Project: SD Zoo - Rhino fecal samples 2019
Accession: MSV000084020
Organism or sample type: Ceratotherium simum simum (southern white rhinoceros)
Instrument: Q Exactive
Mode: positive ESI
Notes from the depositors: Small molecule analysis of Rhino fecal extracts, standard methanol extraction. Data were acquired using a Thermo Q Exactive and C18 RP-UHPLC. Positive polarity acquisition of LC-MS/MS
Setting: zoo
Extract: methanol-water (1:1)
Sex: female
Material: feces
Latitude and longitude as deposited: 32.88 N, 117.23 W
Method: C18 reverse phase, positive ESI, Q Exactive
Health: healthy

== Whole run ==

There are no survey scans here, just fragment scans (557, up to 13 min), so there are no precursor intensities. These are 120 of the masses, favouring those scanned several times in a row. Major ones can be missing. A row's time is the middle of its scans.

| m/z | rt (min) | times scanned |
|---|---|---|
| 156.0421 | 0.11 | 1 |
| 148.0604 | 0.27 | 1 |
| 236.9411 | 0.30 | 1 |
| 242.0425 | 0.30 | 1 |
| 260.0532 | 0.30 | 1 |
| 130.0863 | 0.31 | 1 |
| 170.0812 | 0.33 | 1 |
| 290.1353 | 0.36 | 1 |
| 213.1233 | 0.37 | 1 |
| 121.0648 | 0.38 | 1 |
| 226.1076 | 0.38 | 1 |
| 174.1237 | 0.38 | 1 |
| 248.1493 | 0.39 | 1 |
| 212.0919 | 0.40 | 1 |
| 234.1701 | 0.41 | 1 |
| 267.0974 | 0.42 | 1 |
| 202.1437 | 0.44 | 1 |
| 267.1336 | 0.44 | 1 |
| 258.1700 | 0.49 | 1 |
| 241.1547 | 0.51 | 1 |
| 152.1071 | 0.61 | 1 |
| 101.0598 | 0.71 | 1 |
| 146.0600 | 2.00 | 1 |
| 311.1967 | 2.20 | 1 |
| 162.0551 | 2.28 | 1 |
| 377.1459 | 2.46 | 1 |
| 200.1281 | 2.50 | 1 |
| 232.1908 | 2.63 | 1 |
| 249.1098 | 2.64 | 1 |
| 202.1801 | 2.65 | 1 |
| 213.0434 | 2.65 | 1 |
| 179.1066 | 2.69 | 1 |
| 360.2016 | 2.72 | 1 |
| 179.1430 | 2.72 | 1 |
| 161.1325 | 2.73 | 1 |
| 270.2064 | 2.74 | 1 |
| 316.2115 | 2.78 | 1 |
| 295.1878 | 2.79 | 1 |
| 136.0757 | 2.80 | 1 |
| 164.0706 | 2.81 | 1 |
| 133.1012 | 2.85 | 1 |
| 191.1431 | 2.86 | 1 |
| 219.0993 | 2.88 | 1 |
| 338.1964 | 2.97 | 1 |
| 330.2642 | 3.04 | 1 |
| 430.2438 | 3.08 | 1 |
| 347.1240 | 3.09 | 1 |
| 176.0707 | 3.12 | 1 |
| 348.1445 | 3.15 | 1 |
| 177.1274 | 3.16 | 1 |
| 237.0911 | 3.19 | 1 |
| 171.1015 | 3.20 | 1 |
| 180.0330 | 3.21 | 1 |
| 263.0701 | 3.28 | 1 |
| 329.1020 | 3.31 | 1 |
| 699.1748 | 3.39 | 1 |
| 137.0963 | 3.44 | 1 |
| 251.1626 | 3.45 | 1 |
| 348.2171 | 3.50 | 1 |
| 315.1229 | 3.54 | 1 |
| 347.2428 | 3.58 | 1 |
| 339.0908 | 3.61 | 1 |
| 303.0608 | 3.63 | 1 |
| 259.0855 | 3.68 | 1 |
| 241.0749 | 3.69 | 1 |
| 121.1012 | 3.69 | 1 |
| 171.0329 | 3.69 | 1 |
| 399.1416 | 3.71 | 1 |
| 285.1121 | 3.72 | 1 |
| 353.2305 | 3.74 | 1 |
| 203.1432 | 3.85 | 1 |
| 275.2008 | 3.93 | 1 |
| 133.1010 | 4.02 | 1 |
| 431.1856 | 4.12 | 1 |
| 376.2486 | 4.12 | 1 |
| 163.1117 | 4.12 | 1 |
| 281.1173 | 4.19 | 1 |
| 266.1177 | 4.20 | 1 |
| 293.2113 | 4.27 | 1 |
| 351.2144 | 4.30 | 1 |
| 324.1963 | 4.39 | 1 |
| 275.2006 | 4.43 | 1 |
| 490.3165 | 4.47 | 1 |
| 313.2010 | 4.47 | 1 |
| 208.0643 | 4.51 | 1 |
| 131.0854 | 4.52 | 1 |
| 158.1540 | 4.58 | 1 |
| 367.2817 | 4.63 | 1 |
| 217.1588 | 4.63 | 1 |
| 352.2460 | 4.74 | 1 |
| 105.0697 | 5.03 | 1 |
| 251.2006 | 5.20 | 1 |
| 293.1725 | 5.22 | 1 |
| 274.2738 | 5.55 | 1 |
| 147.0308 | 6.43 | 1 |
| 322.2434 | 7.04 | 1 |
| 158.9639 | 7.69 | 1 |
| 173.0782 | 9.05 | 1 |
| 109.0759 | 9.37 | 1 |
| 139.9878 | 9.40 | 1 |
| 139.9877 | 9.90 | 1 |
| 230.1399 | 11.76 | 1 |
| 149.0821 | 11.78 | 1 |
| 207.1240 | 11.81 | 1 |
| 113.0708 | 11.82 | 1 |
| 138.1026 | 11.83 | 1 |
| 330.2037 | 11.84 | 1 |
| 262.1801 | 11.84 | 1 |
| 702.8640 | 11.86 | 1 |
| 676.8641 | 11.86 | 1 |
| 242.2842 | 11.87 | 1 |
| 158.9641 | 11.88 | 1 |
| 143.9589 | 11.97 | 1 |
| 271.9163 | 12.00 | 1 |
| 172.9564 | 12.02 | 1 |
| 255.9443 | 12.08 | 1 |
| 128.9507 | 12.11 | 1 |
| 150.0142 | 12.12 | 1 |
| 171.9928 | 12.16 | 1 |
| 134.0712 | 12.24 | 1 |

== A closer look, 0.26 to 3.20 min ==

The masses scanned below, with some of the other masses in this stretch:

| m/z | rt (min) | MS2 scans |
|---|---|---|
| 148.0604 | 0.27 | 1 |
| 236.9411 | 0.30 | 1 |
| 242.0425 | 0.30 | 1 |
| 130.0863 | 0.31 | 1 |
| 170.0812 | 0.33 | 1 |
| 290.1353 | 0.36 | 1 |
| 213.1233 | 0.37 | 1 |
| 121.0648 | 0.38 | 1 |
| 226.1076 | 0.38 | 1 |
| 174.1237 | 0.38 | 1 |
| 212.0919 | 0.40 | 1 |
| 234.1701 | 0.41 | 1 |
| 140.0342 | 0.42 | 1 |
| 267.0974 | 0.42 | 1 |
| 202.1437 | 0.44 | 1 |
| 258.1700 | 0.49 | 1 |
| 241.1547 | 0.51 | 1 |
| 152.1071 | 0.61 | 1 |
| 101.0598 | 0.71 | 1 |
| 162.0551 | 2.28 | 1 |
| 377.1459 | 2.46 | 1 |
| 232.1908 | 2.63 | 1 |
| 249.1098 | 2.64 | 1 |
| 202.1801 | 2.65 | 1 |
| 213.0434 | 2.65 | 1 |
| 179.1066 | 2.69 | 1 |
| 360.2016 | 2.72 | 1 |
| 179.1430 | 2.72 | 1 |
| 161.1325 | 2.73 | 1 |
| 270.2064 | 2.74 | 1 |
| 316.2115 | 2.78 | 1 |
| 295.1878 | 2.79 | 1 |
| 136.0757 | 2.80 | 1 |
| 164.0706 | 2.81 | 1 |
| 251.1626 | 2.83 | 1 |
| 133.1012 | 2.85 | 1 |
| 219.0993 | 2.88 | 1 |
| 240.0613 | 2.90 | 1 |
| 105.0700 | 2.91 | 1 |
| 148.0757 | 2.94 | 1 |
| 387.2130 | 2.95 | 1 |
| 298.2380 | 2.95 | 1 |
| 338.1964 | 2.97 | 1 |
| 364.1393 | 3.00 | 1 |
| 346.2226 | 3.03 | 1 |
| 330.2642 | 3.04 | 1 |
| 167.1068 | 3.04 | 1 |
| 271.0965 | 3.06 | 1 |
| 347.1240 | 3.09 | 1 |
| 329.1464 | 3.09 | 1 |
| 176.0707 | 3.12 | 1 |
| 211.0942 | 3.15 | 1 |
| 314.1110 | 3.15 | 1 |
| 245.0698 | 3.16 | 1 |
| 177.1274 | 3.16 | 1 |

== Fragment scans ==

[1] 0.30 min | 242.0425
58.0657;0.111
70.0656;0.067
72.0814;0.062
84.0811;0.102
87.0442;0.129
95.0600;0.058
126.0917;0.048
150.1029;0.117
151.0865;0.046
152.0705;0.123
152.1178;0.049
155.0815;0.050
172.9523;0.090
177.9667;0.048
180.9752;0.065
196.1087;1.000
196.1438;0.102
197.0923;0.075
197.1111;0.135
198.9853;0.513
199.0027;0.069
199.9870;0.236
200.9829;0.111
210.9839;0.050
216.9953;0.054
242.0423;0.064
Tentative composition C8H13KNO5+. This ion alone may not settle the call. Some main peaks are unassigned, so the spectrum may be mixed.

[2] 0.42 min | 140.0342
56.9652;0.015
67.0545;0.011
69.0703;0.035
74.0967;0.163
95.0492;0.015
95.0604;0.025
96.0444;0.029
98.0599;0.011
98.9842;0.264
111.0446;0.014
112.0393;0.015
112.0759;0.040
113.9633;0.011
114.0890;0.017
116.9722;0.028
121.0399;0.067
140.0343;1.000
Tentative composition C6H6NO3+.

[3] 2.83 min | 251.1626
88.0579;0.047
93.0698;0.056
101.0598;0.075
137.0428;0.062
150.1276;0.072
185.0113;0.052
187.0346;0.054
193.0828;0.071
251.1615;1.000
Tentative composition C13H24NaO3+. This scan alone may not settle the call.

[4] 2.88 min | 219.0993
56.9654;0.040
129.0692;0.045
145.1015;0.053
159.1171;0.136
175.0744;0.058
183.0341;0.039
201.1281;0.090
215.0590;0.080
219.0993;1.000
Composition C11H16NaO3+; not identified further. This ion alone may not settle the call.

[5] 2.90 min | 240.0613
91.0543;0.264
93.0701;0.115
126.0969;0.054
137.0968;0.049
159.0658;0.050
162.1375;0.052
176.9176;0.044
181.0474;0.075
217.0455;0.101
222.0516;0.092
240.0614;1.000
Neutral losses: H2O to 222.0516. Fragments with one fitting formula: 91.0543 C7H7+. Commonly read as 91.0543 (benzyl or tropylium), though other structures fit.

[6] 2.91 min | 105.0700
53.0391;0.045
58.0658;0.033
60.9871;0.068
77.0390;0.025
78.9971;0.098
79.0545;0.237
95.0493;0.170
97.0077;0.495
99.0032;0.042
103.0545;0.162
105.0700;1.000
Composition C8H9+; not identified further.

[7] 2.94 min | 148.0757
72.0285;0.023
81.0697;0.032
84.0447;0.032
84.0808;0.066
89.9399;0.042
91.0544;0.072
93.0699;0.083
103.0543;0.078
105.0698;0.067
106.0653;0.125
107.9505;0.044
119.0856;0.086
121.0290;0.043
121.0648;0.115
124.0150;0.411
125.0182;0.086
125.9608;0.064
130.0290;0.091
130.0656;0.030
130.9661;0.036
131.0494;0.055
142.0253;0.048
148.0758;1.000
Tentative composition C9H10NO+.

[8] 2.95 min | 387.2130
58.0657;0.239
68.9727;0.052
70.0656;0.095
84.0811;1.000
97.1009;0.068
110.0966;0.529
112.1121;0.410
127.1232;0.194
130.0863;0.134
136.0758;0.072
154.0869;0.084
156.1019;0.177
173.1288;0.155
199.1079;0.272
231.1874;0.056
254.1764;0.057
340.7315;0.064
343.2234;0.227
Neutral losses: CO2 to 343.2234. Candidate ion formulas, none certain: C18H31N2O7+, score 0.72. If right, neutral C18H30N2O7, [M+H]+. Assuming C18H31N2O7+: fragment formulas: 343.2234 C17H31N2O5+, 199.1079 C9H15N2O3+, 173.1288 C8H17N2O2+, 156.1019 C8H14NO2+, 154.0869 C8H12NO2+, 136.0758 C8H10NO+, 130.0863 C6H12NO2+, 127.1232 C7H15N2+, 112.1121 C7H14N+, 110.0966 C7H12N+, 97.1009 C7H13+, 84.0811 C5H10N+, 70.0656 C4H8N+, 58.0657 C3H8N+.

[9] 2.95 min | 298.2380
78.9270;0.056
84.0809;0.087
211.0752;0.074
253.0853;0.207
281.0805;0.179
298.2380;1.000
Tentative composition C17H32NO3+. This scan alone may not settle the call.

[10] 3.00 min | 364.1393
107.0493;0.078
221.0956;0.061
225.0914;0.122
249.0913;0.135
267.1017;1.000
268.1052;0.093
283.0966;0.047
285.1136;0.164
C18H22NO7+; most likely C18H18O7 as [M+NH4]+. No structure assigned. This scan alone may not settle the call.
Peak formulas, by exact mass:
  283.0966 = C17H15O4+
  267.1017 = C17H15O3+
  249.0913 = C17H13O2+
  225.0914 = C15H13O2+
  221.0956 = C16H13O+
  107.0493 = C7H7O+
Structure candidates for C18H18O7 [M+NH4]+, most likely first:
  Inumakilactone B, C=CC1OC(=O)C=C2C3(C)C4OC4C(O)C4(C)C(=O)OC(C43)C3OC213 10%
  Icacenone, O=C1CC2C(CC3OC(=O)C4C3C23COC4(O)C(O)C3)c2occc21 3%
  O=C(O)CCCC1=C(CCCC(=O)O)C(=O)c2c(O)cccc2C1=O 3%
  not listed 84%

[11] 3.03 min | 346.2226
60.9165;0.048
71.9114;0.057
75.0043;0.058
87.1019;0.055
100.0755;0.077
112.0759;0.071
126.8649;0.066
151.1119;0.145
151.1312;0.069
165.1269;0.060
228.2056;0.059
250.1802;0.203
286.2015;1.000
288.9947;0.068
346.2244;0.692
C17H32NO6+; most likely C17H31NO6 as [M+H]+. No structure assigned.
Peak formulas, by exact mass:
  346.2244 = precursor
  286.2015 = C15H28NO4+ (C2H4O2 lost)
  250.1802 = C15H24NO2+
  165.1269 = C11H17O+
  151.1119 = C10H15O+
  112.0759 = C6H10NO+
  100.0755 = C5H10NO+

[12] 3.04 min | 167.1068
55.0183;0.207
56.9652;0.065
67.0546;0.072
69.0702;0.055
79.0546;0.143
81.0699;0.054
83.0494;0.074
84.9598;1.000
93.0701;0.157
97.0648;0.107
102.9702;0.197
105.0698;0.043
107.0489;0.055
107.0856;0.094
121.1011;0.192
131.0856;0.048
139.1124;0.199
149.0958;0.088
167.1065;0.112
Composition C10H15O2+; not identified further. Some main peaks are unassigned, so the spectrum may be mixed.

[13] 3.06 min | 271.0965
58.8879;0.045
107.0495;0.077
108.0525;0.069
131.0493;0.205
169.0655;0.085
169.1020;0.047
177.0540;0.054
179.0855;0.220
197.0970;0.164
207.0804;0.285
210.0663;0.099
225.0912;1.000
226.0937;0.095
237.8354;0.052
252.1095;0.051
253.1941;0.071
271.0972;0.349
C16H15O4+; most likely C16H14O4 as [M+H]+. No structure assigned.
Peak formulas, by exact mass:
  271.0972 = precursor
  225.0912 = C15H13O2+ (CH2O2 lost)
  207.0804 = C15H11O+ (CH2O2 + H2O lost)
  197.0970 = C14H13O+ (C2H2O3 lost)
  179.0855 = C14H11+ (C2H4O4 lost)
  177.0540 = C10H9O3+ (C6H6O lost)
  169.1020 = C13H13+
  169.0655 = C12H9O+
  131.0493 = C9H7O+
  107.0495 = C7H7O+
Structure candidates for C16H14O4 [M+H]+, most likely first:
  2-(6-hydroxy-9H-xanthen-3-yl)propanoic acid, CC(C(=O)O)c1ccc2c(c1)Oc1cc(O)ccc1C2 15%
  O=C(O)Cc1cc(O)cc(C=Cc2ccc(O)cc2)c1 8%
  2-[3-(3-hydroxybenzoyl)phenyl]propanoic acid, CC(C(=O)O)c1cccc(C(=O)c2cccc(O)c2)c1 3%
  not listed 74%

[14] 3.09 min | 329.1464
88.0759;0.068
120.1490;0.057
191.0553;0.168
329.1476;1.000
C16H22N2NaO4+; most likely C16H22N2O4 as [M+Na]+. No structure assigned. This scan alone may not settle the call.
Peak formulas, by exact mass:
  329.1476 = precursor
  191.0553 = C8H10NNaO3+•
  88.0759 = C4H10NO+
Structure candidates for C16H22N2O4 [M+Na]+, most likely first:
  inproquone, CCCOC1=C(N2CC2)C(=O)C(OCCC)=C(N2CC2)C1=O 35%
  not listed 65%

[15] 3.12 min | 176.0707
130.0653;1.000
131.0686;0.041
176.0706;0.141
[M+H]+ of C10H9NO2, probably Indole-3-acetic acid, O=C(O)Cc1c[nH]c2ccccc12. Likely class: Indoles and derivatives.
Peak formulas, by exact mass:
  176.0706 = precursor
  130.0653 = C9H8N+ indolylmethyl (quinolinium)
Structure candidates for C10H9NO2 [M+H]+, most likely first:
  Indole-3-acetic acid, O=C(O)Cc1c[nH]c2ccccc12 76%
  not listed 24%

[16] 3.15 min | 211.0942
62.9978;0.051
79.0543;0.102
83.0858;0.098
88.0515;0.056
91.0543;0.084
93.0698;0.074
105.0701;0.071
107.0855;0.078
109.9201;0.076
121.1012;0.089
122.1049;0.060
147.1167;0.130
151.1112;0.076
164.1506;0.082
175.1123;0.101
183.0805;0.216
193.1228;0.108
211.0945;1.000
Tentative composition C9H16NaO4+. This scan alone may not settle the call.

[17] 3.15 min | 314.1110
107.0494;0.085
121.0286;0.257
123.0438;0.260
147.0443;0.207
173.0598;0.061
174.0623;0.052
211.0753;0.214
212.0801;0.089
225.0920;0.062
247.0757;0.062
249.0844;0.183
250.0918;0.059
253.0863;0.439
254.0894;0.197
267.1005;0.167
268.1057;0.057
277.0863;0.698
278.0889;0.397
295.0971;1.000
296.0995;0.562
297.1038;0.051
Neutral losses: H2O to 296.0995, 2 H2O to 278.0889. Fragments with one fitting formula: 123.0438 C7H7O2+, 107.0494 C7H7O+.

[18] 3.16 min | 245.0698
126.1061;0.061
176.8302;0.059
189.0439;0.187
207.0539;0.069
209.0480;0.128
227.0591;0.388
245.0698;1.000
Likely metal adduct ion.

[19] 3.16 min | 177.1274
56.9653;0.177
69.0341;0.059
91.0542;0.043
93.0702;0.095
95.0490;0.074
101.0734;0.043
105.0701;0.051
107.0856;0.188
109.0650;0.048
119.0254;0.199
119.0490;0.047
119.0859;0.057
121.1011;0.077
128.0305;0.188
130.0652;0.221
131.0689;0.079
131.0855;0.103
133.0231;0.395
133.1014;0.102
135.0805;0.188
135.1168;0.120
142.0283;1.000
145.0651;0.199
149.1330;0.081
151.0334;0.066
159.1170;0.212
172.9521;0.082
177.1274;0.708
Composition C12H17O+; not identified further. Some main peaks are unassigned, so the spectrum may be mixed.

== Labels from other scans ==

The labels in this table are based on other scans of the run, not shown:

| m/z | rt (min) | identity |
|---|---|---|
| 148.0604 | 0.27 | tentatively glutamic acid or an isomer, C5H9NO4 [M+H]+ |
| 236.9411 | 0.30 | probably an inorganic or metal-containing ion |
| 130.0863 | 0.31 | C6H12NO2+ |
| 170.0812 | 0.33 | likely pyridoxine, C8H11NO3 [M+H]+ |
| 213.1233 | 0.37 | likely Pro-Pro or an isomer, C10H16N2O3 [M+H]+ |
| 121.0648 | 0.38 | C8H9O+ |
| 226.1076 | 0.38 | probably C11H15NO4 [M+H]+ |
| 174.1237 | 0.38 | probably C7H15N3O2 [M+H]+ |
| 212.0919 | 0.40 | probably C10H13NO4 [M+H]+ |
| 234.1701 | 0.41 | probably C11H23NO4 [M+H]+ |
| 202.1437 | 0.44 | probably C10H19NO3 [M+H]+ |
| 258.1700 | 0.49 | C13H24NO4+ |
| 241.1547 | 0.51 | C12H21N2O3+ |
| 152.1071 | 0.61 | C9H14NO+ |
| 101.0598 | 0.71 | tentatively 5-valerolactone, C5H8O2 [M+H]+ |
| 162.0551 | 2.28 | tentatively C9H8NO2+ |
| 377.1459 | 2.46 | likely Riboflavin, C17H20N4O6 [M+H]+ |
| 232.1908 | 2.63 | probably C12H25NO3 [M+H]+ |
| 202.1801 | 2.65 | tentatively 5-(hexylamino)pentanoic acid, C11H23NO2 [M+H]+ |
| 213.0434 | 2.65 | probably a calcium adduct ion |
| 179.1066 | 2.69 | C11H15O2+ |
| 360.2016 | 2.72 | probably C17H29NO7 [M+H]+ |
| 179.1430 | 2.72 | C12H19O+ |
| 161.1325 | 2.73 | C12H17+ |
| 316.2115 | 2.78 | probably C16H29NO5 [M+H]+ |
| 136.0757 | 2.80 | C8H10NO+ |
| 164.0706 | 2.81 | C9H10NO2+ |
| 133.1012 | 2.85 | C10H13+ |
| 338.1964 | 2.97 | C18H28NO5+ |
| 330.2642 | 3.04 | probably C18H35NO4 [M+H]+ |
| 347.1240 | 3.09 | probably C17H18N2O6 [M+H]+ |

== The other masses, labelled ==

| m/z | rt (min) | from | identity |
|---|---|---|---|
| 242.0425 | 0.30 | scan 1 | tentatively C8H13KNO5+ (the spectrum may be mixed) |
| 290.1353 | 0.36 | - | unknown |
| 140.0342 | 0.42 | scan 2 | tentatively C6H6NO3+ |
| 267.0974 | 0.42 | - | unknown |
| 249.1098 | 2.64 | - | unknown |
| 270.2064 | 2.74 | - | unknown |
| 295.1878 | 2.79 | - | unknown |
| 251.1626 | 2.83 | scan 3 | tentatively C13H24NaO3+ |
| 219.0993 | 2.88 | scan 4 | probably C11H16NaO3+ |
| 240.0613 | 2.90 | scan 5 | unknown |
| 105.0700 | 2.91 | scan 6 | probably C8H9+ |
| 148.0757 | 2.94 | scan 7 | tentatively C9H10NO+ |
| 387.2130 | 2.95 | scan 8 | unknown |
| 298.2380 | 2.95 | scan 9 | tentatively C17H32NO3+ |
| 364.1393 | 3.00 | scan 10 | probably C18H18O7 [M+NH4]+ |
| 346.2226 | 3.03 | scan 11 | probably C17H31NO6 [M+H]+ |
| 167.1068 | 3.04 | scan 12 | probably C10H15O2+ (the spectrum may be mixed) |
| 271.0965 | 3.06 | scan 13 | probably C16H14O4 [M+H]+ |
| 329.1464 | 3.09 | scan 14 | probably C16H22N2O4 [M+Na]+ |
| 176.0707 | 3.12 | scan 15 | likely Indole-3-acetic acid, C10H9NO2 [M+H]+ |
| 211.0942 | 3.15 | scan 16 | tentatively C9H16NaO4+ |
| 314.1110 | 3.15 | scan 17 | unknown |
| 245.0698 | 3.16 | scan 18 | probably a metal adduct ion |
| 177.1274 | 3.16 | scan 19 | probably C12H17O+ (the spectrum may be mixed) |